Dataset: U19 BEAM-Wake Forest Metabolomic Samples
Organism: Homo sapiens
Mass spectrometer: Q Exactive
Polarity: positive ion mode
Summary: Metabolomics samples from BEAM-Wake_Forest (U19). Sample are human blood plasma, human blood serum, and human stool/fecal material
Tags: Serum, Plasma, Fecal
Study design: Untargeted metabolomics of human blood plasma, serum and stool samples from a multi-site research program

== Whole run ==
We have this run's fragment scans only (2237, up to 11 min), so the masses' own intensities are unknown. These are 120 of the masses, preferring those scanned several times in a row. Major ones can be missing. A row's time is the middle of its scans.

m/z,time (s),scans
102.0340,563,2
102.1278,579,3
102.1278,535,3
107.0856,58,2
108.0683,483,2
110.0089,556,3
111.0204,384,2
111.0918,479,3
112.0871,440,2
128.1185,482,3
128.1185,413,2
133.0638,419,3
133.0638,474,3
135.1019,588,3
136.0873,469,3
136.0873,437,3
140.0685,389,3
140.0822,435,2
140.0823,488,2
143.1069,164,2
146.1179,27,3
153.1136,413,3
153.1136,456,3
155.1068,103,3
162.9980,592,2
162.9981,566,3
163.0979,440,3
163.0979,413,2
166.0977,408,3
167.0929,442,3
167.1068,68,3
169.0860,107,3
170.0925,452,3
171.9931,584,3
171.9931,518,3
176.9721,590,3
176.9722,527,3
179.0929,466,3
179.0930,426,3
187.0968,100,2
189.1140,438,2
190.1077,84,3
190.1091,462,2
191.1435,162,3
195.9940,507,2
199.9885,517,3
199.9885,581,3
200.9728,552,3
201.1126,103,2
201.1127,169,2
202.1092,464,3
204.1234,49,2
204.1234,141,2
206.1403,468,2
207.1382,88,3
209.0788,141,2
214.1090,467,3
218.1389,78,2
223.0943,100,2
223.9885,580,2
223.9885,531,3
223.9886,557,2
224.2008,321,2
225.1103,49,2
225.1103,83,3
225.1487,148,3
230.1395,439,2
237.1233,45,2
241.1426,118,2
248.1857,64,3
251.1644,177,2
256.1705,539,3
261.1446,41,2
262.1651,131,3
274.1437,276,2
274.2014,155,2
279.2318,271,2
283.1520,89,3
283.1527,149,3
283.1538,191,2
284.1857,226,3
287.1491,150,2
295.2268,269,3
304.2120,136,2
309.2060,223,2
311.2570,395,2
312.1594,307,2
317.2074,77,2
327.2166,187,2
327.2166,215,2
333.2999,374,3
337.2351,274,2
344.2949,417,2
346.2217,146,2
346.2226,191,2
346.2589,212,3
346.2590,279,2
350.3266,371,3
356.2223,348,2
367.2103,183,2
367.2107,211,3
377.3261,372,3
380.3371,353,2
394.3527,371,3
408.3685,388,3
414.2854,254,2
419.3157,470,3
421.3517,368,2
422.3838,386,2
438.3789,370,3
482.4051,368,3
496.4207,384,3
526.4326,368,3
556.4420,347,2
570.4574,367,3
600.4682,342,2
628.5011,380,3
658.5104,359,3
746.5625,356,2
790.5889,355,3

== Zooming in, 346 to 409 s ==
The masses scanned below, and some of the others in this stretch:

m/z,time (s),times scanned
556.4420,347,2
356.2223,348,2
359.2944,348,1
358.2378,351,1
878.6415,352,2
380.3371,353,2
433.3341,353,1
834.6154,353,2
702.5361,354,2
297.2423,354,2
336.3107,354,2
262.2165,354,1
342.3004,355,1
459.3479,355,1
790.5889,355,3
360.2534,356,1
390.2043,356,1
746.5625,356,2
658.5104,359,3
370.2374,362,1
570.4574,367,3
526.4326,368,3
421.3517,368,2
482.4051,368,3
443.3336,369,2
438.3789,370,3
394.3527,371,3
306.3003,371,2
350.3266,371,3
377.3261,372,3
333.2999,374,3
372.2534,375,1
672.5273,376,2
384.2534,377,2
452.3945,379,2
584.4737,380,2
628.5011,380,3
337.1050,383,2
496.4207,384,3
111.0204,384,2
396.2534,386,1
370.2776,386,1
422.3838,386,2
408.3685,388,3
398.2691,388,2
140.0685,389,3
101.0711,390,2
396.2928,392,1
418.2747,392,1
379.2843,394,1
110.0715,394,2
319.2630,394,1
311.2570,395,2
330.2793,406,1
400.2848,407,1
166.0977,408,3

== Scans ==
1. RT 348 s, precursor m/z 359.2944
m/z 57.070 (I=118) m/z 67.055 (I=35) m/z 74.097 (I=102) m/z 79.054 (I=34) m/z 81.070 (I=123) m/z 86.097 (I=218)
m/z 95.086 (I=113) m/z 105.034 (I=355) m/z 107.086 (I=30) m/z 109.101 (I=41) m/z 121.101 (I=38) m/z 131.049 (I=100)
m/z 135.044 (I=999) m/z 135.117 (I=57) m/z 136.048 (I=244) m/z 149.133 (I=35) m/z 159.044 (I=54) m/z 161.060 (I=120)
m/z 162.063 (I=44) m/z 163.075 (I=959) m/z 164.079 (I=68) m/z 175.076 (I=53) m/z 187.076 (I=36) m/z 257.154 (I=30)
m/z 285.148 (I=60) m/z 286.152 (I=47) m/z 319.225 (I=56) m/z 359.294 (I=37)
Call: Fragments with one fitting formula: 135.117 C10H15+, 95.086 C7H11+, 86.097 C5H12N+, 81.070 C6H9+, 74.097 C4H12N+, 57.070 C4H9+. Possible markers: 86.097 (leucine or isoleucine immonium).

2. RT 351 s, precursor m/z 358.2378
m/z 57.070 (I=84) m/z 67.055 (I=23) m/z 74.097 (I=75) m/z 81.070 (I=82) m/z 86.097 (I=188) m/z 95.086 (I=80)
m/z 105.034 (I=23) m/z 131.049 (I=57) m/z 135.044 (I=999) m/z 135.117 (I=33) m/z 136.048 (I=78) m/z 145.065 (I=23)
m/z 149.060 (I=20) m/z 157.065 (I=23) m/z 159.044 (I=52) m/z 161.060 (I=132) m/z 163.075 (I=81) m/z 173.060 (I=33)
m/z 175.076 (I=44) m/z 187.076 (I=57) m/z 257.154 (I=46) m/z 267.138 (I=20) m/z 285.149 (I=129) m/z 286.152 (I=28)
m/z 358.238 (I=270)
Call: Level 3: related to the [M+H]+ ion of guineensine, CC(C)CNC(=O)C=CC=CCCCCCCC=Cc1ccc2c(c1)OCO2, with -C2H2 (-26.0157 Da). (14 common, 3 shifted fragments) Ion C22H32NO3+, neutral C22H31NO3. Suggests C2H2 fewer. The link is tentative.
Peaks:
- 57.070 C4H9+
- 67.055 C5H7+
- 74.097 C4H12N+
- 81.070 C6H9+
- 86.097 C5H12N+
- 95.086 C7H11+
- 105.034 C7H5O+
- 131.049 C9H7O+
- 135.044 C8H7O2+
- 149.060 C9H9O2+
- 159.044 C10H7O2+
- 161.060 C10H9O2+
- 163.075 C10H11O2+
- 173.060 C11H9O2+
- 175.076 C11H11O2+
- 187.076 C12H11O2+
- 257.154 C17H21O2+
- 285.149 C18H21O3+
- 358.238 C22H32NO3+ (precursor)

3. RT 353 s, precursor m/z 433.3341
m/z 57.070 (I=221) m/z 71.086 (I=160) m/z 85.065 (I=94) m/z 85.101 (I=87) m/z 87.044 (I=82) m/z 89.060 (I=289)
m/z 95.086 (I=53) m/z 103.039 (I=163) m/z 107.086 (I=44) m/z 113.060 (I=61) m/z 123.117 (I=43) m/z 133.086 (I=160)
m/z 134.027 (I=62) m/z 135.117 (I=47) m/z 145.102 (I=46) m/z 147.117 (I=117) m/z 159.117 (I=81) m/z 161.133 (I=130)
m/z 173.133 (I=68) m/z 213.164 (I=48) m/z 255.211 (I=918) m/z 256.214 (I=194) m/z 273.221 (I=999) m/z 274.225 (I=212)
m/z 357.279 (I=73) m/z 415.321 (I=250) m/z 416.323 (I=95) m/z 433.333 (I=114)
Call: Fragments with one fitting formula: 173.133 C13H17+, 161.133 C12H17+, 159.117 C12H15+, 147.117 C11H15+, 133.086 C6H13O3+, 113.060 C6H9O2+, 103.039 C4H7O3+, 95.086 C7H11+, 89.060 C4H9O2+, 87.044 C4H7O2+, 85.101 C6H13+, 85.065 C5H9O+, 71.086 C5H11+, 57.070 C4H9+. Possible markers: 133.086 (polyethylene glycol unit), 89.060 (polyethylene glycol unit).

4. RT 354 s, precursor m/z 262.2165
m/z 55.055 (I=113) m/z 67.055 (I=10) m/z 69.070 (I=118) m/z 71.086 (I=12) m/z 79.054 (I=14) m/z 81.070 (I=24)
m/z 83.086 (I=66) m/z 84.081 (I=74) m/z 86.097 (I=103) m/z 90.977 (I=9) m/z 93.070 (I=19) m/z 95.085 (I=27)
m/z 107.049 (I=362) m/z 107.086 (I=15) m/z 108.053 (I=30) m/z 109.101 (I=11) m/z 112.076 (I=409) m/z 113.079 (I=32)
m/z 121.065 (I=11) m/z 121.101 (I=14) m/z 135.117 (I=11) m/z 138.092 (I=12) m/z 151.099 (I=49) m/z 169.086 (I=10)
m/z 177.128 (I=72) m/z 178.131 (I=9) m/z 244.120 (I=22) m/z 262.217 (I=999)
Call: Tentatively the lipid FA 12:3 amide of piperidine (C17H27NO, [M+H]+). (p = 0.65).
Peaks:
- 55.055 C4H7+
- 69.070 C5H9+
- 81.070 C6H9+
- 83.086 C6H11+
- 84.081 C5H10N+
- 86.097 C5H12N+
- 93.070 C7H9+
- 95.085 C7H11+
- 107.049 C7H7O+
- 112.076 C6H10NO+
- 151.099 C9H13NO+•
- 177.128 C12H17O+
- 262.217 C17H28NO+ (precursor)

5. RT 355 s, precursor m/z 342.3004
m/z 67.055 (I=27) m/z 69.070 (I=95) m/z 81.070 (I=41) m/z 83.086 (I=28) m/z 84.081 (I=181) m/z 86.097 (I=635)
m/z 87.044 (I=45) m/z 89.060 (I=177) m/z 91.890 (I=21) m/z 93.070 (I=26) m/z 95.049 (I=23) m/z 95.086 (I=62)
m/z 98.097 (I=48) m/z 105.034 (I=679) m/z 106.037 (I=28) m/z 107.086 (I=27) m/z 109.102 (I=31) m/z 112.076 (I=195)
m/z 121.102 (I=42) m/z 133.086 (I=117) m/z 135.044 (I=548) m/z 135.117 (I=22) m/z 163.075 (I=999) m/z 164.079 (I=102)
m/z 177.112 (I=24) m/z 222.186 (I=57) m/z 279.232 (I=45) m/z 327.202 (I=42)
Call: Best ion formula, uncertain: C20H40NO3+. (p = 0.63).
Peaks:
- 69.070 C5H9+
- 81.070 C6H9+
- 84.081 C5H10N+
- 86.097 C5H12N+
- 87.044 C4H7O2+
- 95.086 C7H11+
- 98.097 C6H12N+
- 105.034 C7H5O+
- 112.076 C6H10NO+
- 121.102 C9H13+
- 279.232 C18H31O2+

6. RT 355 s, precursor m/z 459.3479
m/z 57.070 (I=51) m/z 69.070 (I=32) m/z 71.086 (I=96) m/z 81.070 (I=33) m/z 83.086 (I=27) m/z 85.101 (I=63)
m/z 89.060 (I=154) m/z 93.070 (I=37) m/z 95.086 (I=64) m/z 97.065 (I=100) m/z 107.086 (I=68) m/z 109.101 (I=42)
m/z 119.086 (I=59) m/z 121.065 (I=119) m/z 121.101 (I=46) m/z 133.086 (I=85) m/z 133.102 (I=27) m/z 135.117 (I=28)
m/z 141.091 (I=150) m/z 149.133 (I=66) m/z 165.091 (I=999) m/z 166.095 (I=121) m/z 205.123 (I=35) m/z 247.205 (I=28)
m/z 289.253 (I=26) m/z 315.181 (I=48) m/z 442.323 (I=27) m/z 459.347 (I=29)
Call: Ion C29H47O4+, likely [M+H]+ of C29H46O4; structure open. (p = 0.81).
Peaks:
- 57.070 C4H9+
- 71.086 C5H11+
- 85.101 C6H13+
- 95.086 C7H11+
- 97.065 C6H9O+
- 107.086 C8H11+
- 109.101 C8H13+
- 119.086 C9H11+
- 121.065 C8H9O+
- 121.101 C9H13+
- 141.091 C8H13O2+
- 149.133 C11H17+
- 165.091 C10H13O2+
- 459.347 C29H47O4+ (precursor)

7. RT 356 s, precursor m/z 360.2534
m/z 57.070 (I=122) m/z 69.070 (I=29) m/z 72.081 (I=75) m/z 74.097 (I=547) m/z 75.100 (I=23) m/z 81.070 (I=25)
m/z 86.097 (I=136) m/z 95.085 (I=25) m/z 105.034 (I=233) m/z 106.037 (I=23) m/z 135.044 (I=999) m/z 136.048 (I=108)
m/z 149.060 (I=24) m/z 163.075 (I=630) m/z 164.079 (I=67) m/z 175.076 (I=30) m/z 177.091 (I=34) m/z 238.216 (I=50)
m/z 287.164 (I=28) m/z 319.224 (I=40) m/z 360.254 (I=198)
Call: [M+H]+ of C22H33NO3; a weak lead is CC(C)CNC(=O)CCCCCCCCC=Cc1ccc2c(c1)OCO2 or something close to it. (p = 0.51). Likely class: Benzodioxoles.
Structure candidates for C22H33NO3 [M+H]+, most likely first:
- CC(C)CNC(=O)CCCCCCCCC=Cc1ccc2c(c1)OCO2: 0.35
- not listed: 0.65
Peaks:
- 57.070 C4H9+
- 72.081 C4H10N+
- 74.097 C4H12N+
- 86.097 C5H12N+
- 105.034 C7H5O+
- 135.044 C8H7O2+
- 163.075 C10H11O2+
- 238.216 C15H28NO+
- 360.254 C22H34NO3+ (precursor)

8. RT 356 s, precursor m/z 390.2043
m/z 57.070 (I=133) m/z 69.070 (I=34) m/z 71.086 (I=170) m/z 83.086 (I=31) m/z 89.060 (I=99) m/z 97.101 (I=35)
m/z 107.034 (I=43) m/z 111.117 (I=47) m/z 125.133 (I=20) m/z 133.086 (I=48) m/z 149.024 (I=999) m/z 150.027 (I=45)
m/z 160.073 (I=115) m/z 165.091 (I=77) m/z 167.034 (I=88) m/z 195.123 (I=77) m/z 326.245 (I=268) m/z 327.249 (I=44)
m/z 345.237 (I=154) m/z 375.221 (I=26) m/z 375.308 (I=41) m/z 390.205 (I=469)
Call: Ion C23H29NNaO3+, likely [M+Na]+ of C23H29NO3; structure open. This ion alone may not settle the call. (p = 0.76).
Peaks:
- 57.070 C4H9+
- 71.086 C5H11+
- 111.117 C8H15+
- 149.024 C8H5O3+
- 160.073 C8H11NNaO+
- 165.091 C10H13O2+
- 390.205 C23H29NNaO3+ (precursor)

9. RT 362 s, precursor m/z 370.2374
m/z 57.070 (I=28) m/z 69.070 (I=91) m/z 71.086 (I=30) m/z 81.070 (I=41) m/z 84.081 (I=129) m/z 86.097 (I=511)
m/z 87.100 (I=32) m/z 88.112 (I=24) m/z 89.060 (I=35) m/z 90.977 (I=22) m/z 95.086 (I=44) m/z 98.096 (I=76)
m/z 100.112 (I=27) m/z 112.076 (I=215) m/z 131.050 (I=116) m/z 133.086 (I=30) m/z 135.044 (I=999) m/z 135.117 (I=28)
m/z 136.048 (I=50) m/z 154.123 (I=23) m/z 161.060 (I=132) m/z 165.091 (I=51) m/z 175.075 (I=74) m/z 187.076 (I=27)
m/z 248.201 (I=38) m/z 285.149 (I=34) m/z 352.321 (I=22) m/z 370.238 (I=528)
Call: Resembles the [M+H]+ spectrum of Piperolein B (O=C(CCCCCCC=Cc1ccc2c(c1)OCO2)N1CCCCC1, m/z 344.2220); the precursor differs by +C2H2. (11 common, 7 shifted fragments) Formula C23H31NO3, [M+H]+. Likely change: C2H2 more (two carbons and a double bond). Treat the relationship as a lead only.
Peaks:
- 69.070 C5H9+
- 84.081 C5H10N+
- 86.097 C5H12N+
- 95.086 C7H11+
- 98.096 C6H12N+
- 112.076 C6H10NO+
- 131.050 C9H7O+
- 135.044 C8H7O2+
- 154.123 C9H16NO+
- 161.060 C10H9O2+
- 175.075 C11H11O2+
- 187.076 C12H11O2+
- 248.201 C16H26NO+
- 285.149 C18H21O3+
- 370.238 C23H32NO3+ (precursor)

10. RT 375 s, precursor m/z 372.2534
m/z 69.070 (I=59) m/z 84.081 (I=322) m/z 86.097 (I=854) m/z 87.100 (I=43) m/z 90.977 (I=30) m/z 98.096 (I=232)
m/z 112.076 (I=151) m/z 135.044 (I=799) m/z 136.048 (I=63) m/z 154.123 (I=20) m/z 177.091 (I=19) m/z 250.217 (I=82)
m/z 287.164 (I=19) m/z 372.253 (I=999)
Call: Level 3: related to the [M+H]+ ion of piperettine, O=C(CCCCC=Cc1ccc2c(c1)OCO2)N1CCCCC1, with +C4H8 (+56.0626 Da). 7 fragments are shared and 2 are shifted. Likely C23H33NO3, observed as [M+H]+. Treat the relationship as a lead only.
Peaks:
- 84.081 C5H10N+
- 86.097 C5H12N+
- 98.096 C6H12N+
- 112.076 C6H10NO+
- 135.044 C8H7O2+
- 250.217 C16H28NO+
- 287.164 C18H23O3+
- 372.253 C23H34NO3+ (precursor)

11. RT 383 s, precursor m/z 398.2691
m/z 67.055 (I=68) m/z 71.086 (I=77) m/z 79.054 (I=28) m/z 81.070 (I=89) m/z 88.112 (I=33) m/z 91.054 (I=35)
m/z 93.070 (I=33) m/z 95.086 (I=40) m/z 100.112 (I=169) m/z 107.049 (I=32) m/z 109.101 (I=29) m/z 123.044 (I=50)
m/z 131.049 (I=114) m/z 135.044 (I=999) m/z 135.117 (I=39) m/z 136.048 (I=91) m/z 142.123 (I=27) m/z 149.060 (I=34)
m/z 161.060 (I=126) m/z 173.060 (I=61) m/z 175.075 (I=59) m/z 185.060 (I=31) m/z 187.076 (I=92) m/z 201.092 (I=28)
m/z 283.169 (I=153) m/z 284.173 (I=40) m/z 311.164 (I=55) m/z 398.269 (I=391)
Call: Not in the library, but it fragments like guineensine (CC(C)CNC(=O)C=CC=CCCCCCCC=Cc1ccc2c(c1)OCO2) offset by +14.0157 = +CH2. (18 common, 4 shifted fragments) That gives C25H35NO3 ([M+H]+). Suggests one more CH2 (methylated form or homolog). The formula is firmer than the structure.
Peaks:
- 67.055 C5H7+
- 71.086 C5H11+
- 81.070 C6H9+
- 88.112 C5H14N+
- 91.054 C7H7+
- 95.086 C7H11+
- 100.112 C6H14N+
- 107.049 C7H7O+
- 109.101 C8H13+
- 123.044 C7H7O2+
- 131.049 C9H7O+
- 135.044 C8H7O2+
- 142.123 C8H16NO+
- 149.060 C9H9O2+
- 161.060 C10H9O2+
- 173.060 C11H9O2+
- 175.075 C11H11O2+
- 185.060 C12H9O2+
- 187.076 C12H11O2+
- 201.092 C13H13O2+
- 283.169 C19H23O2+
- 311.164 C20H23O3+
- 398.269 C25H36NO3+ (precursor)

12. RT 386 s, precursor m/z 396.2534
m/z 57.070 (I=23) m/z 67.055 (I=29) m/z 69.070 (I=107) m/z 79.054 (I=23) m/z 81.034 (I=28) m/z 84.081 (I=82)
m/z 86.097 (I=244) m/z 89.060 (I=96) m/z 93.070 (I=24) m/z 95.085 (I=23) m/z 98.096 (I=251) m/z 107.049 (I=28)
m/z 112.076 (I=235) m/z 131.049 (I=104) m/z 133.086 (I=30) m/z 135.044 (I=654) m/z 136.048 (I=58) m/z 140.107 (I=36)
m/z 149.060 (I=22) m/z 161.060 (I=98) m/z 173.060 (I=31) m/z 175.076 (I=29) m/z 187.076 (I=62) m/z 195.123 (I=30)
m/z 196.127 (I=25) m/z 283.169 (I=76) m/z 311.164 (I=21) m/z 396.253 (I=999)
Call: C25H33NO3, [M+H]+: Piperchabamide c or an isomer (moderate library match). O=C(C=CC=CCCCCCCC=Cc1ccc2c(c1)OCO2)N1CCCCC1 Branching and double-bond position are not determined by this spectrum.
Peaks:
- 67.055 C5H7+
- 69.070 C5H9+
- 79.054 C6H7+
- 81.034 C5H5O+
- 84.081 C5H10N+
- 86.097 C5H12N+
- 93.070 C7H9+
- 95.085 C7H11+
- 98.096 C6H12N+
- 107.049 C7H7O+
- 112.076 C6H10NO+
- 131.049 C9H7O+
- 135.044 C8H7O2+
- 140.107 C8H14NO+
- 149.060 C9H9O2+
- 161.060 C10H9O2+
- 173.060 C11H9O2+
- 175.076 C11H11O2+
- 187.076 C12H11O2+
- 396.253 C25H34NO3+ (precursor)

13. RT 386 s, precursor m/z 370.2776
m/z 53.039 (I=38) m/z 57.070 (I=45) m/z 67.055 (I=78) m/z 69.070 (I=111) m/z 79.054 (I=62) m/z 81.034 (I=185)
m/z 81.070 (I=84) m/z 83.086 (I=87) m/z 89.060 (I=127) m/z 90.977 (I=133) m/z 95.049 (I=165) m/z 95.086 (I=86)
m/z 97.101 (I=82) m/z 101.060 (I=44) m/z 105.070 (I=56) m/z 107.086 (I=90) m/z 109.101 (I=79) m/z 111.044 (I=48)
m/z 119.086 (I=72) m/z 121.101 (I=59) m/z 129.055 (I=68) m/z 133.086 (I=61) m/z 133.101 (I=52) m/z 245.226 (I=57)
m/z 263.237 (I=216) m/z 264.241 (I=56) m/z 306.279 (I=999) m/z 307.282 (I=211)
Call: Ion C21H40NO2S+, likely [M+H]+ of C21H39NO2S; structure open. (p = 0.74).
Peaks:
- 57.070 C4H9+
- 67.055 C5H7+
- 69.070 C5H9+
- 79.054 C6H7+
- 81.034 C5H5O+
- 81.070 C6H9+
- 83.086 C6H11+
- 95.049 C6H7O+
- 95.086 C7H11+
- 97.101 C7H13+
- 101.060 C5H9O2+
- 105.070 C8H9+
- 107.086 C8H11+
- 109.101 C8H13+
- 111.044 C6H7O2+
- 119.086 C9H11+
- 121.101 C9H13+
- 133.101 C10H13+
- 245.226 C18H29+
- 263.237 C18H31O+
- 306.279 C20H36NO+

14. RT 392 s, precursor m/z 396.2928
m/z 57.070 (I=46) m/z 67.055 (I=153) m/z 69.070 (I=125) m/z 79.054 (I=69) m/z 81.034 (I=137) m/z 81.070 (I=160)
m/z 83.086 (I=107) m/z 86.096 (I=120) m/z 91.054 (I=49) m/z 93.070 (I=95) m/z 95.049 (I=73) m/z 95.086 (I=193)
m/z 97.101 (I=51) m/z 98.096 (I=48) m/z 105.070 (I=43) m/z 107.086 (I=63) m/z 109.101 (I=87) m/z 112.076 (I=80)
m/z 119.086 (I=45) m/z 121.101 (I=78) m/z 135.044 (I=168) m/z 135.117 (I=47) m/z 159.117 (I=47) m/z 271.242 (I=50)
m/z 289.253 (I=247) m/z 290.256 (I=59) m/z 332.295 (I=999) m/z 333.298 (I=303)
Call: Fragments with one fitting formula: 121.101 C9H13+, 112.076 C6H10NO+, 109.101 C8H13+, 107.086 C8H11+, 97.101 C7H13+, 95.086 C7H11+, 95.049 C6H7O+, 93.070 C7H9+, 86.096 C5H12N+, 83.086 C6H11+, 81.070 C6H9+, 81.034 C5H5O+, 79.054 C6H7+, 69.070 C5H9+, 67.055 C5H7+.

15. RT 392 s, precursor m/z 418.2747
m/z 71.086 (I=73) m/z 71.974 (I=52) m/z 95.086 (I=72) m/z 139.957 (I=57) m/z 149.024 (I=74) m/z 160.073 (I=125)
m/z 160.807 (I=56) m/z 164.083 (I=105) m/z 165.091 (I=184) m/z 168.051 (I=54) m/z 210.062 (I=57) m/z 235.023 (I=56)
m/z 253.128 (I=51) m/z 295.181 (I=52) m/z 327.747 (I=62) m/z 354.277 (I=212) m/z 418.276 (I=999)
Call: Fragments with one fitting formula: 165.091 C10H13O2+, 95.086 C7H11+, 71.086 C5H11+.

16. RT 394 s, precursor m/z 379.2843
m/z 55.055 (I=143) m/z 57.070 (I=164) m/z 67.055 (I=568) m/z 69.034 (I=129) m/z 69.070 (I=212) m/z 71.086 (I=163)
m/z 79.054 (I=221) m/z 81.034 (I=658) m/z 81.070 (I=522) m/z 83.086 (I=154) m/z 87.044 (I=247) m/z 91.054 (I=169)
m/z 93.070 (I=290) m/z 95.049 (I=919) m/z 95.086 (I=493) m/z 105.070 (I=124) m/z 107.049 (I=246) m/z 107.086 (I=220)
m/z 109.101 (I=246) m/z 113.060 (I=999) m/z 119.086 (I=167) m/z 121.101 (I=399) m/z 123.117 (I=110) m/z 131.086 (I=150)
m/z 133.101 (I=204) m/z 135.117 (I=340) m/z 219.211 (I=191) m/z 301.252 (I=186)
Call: Best ion formula, uncertain: C23H39O4+. (p = 0.71).
Peaks:
- 55.055 C4H7+
- 57.070 C4H9+
- 67.055 C5H7+
- 69.034 C4H5O+
- 69.070 C5H9+
- 71.086 C5H11+
- 79.054 C6H7+
- 81.034 C5H5O+
- 81.070 C6H9+
- 83.086 C6H11+
- 87.044 C4H7O2+
- 91.054 C7H7+
- 93.070 C7H9+
- 95.049 C6H7O+
- 95.086 C7H11+
- 105.070 C8H9+
- 107.049 C7H7O+
- 107.086 C8H11+
- 109.101 C8H13+
- 113.060 C6H9O2+
- 119.086 C9H11+
- 121.101 C9H13+
- 123.117 C9H15+
- 131.086 C10H11+
- 133.101 C10H13+
- 135.117 C10H15+
- 219.211 C16H27+
- 301.252 C21H33O+

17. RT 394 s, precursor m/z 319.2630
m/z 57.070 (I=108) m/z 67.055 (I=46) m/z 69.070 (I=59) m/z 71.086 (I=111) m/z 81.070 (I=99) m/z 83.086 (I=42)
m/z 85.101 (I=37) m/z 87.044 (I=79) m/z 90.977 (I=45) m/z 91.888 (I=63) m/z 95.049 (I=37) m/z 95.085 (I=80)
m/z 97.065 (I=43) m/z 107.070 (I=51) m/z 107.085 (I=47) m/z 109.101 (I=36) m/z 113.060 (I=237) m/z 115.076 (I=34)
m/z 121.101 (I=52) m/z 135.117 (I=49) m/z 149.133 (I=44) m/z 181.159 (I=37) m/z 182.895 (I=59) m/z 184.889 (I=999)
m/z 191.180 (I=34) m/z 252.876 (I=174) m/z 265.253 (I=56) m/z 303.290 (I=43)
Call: Ion C21H35O2+, likely [M+H]+ of C21H34O2; structure open. Much of the strong signal is not assigned to this ion.

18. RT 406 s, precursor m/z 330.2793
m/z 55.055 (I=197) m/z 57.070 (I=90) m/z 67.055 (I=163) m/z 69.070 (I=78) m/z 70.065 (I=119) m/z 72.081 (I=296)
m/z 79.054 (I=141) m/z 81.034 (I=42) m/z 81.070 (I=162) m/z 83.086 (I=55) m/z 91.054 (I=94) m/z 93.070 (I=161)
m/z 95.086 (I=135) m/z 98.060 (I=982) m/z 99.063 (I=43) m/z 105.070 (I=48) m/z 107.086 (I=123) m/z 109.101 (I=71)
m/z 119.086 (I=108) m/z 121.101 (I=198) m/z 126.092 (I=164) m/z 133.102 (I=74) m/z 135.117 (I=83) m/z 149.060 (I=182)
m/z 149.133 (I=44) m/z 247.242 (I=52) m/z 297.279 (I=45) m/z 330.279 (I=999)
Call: The ion is C22H36NO+. (p = 1.00). Likely class: Pyrrolidines.
Peaks:
- 55.055 C4H7+
- 57.070 C4H9+
- 67.055 C5H7+
- 69.070 C5H9+
- 70.065 C4H8N+
- 72.081 C4H10N+
- 79.054 C6H7+
- 81.034 C5H5O+
- 81.070 C6H9+
- 83.086 C6H11+
- 91.054 C7H7+
- 93.070 C7H9+
- 95.086 C7H11+
- 98.060 C5H8NO+
- 105.070 C8H9+
- 107.086 C8H11+
- 109.101 C8H13+
- 119.086 C9H11+
- 121.101 C9H13+
- 126.092 C7H12NO+
- 133.102 C10H13+
- 135.117 C10H15+
- 149.133 C11H17+
- 247.242 C18H31+
- 330.279 C22H36NO+ (precursor)

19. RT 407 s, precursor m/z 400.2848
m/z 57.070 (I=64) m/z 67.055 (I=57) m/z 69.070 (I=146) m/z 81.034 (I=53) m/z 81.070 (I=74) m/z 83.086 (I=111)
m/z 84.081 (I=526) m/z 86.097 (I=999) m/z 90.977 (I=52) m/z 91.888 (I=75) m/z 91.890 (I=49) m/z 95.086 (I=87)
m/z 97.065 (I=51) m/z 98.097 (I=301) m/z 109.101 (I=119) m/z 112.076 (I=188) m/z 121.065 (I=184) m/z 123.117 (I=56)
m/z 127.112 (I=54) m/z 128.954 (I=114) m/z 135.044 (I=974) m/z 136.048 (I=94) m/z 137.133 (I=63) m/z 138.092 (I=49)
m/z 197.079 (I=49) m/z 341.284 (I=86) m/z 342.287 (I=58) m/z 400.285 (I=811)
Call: Ion C25H38NO3+, likely [M+H]+ of C25H37NO3; structure open. (p = 0.94).
Structure candidates for C25H37NO3 [M+H]+, most likely first:
- O=C(CCCCCCCCCCC=Cc1ccc2c(c1)OCO2)N1CCCCC1 (in silico): 0.18
- not listed: 0.82
Peaks:
- 57.070 C4H9+
- 67.055 C5H7+
- 69.070 C5H9+
- 81.034 C5H5O+
- 81.070 C6H9+
- 83.086 C6H11+
- 84.081 C5H10N+
- 86.097 C5H12N+
- 95.086 C7H11+
- 97.065 C6H9O+
- 98.097 C6H12N+
- 109.101 C8H13+
- 112.076 C6H10NO+
- 121.065 C8H9O+
- 123.117 C9H15+
- 127.112 C8H15O+
- 135.044 C8H7O2+
- 137.133 C10H17+
- 138.092 C8H12NO+
- 341.284 C24H37O+
- 400.285 C25H38NO3+ (precursor)

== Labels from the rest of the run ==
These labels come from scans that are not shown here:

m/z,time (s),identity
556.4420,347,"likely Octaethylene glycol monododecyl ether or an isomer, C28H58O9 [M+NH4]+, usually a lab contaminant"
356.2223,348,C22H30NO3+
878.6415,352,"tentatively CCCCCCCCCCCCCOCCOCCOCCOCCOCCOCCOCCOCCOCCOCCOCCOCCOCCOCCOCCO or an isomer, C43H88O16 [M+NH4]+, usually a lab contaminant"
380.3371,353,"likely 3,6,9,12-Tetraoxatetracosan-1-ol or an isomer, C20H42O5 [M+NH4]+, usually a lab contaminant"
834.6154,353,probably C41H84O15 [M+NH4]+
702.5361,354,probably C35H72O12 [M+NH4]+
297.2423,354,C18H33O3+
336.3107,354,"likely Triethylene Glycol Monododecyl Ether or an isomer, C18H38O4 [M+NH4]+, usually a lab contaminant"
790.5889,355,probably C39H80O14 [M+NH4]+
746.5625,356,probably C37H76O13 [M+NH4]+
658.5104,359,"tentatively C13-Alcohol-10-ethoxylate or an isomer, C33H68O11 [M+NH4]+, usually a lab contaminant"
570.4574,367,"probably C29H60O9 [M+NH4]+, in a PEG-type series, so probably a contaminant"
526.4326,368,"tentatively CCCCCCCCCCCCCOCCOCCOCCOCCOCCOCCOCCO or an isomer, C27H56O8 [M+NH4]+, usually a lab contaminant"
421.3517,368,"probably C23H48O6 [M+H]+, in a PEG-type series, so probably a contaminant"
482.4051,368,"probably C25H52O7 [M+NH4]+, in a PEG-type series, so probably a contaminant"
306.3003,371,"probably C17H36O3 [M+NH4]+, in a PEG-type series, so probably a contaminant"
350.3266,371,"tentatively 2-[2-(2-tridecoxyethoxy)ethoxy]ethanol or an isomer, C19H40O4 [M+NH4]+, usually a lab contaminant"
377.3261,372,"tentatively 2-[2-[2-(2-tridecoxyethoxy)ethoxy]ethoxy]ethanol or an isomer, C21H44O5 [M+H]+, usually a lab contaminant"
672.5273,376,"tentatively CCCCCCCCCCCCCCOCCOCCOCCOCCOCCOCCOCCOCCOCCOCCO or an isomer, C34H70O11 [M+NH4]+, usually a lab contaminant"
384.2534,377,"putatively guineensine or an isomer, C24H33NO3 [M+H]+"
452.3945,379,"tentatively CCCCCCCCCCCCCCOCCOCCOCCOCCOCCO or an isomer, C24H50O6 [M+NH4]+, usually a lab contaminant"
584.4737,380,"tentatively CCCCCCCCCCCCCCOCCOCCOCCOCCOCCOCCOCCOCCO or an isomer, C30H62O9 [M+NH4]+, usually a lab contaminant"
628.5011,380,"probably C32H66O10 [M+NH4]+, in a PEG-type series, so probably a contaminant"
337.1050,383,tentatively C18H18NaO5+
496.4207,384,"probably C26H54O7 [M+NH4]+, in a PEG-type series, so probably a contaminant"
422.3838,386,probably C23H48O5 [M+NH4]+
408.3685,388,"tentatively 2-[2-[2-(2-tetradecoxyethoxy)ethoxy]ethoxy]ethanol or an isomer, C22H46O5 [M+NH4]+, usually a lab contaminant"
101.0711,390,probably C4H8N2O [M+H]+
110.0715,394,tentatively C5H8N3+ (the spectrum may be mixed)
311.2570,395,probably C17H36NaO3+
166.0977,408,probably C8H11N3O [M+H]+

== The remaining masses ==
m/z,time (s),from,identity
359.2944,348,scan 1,not assigned
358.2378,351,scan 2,probably C22H31NO3 [M+H]+
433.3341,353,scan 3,not assigned
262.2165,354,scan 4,"tentatively FA 12:3 amide of piperidine, C17H27NO [M+H]+"
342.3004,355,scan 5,tentatively C20H40NO3+
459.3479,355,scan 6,probably C29H46O4 [M+H]+
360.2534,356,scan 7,"tentatively CC(C)CNC(=O)CCCCCCCCC=Cc1ccc2c(c1)OCO2 or an isomer, C22H33NO3 [M+H]+"
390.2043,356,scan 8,probably C23H29NO3 [M+Na]+
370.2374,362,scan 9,probably C23H31NO3 [M+H]+
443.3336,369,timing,"probably [M+Na]+ of the molecule that gives 421.3517 (C23H48O6), in a PEG-type series, so probably a contaminant"
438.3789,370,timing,"probably [M+NH4]+ of the molecule that gives 421.3517 (C23H48O6), in a PEG-type series, so probably a contaminant"
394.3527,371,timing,"probably [M+NH4]+ of the molecule that gives 377.3261 (C21H44O5), usually a lab contaminant"
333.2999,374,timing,"probably [M+H]+ of the molecule that gives 350.3266 (tentatively 2-[2-(2-tridecoxyethoxy)ethoxy]ethanol or an isomer), usually a lab contaminant"
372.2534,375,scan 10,probably C23H33NO3 [M+H]+
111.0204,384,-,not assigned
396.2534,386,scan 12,"tentatively Piperchabamide c or an isomer, C25H33NO3 [M+H]+"
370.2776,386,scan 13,probably C21H39NO2S [M+H]+
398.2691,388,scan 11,probably C25H35NO3 [M+H]+
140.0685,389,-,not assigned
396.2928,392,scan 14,not assigned
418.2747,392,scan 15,not assigned
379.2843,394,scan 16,tentatively C23H39O4+
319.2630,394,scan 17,probably C21H34O2 [M+H]+ (the spectrum may be mixed)
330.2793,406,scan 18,C22H36NO+
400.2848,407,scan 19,probably C25H37NO3 [M+H]+

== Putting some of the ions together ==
- At 368 s, 3 masses probably come from one molecule, C23H48O6, in a PEG-type series, so probably a contaminant: 421.3517 [M+H]+, 443.3336 [M+Na]+ and 438.3789 [M+NH4]+.
- At 371 s, 2 masses probably come from one molecule, tentatively 2-[2-(2-tridecoxyethoxy)ethoxy]ethanol or an isomer (C19H40O4), usually a lab contaminant: 350.3266 [M+NH4]+ and 333.2999 [M+H]+.
- At 372 s, 2 masses probably come from one molecule, tentatively 2-[2-[2-(2-tridecoxyethoxy)ethoxy]ethoxy]ethanol or an isomer (C21H44O5), usually a lab contaminant: 377.3261 [M+H]+ and 394.3527 [M+NH4]+.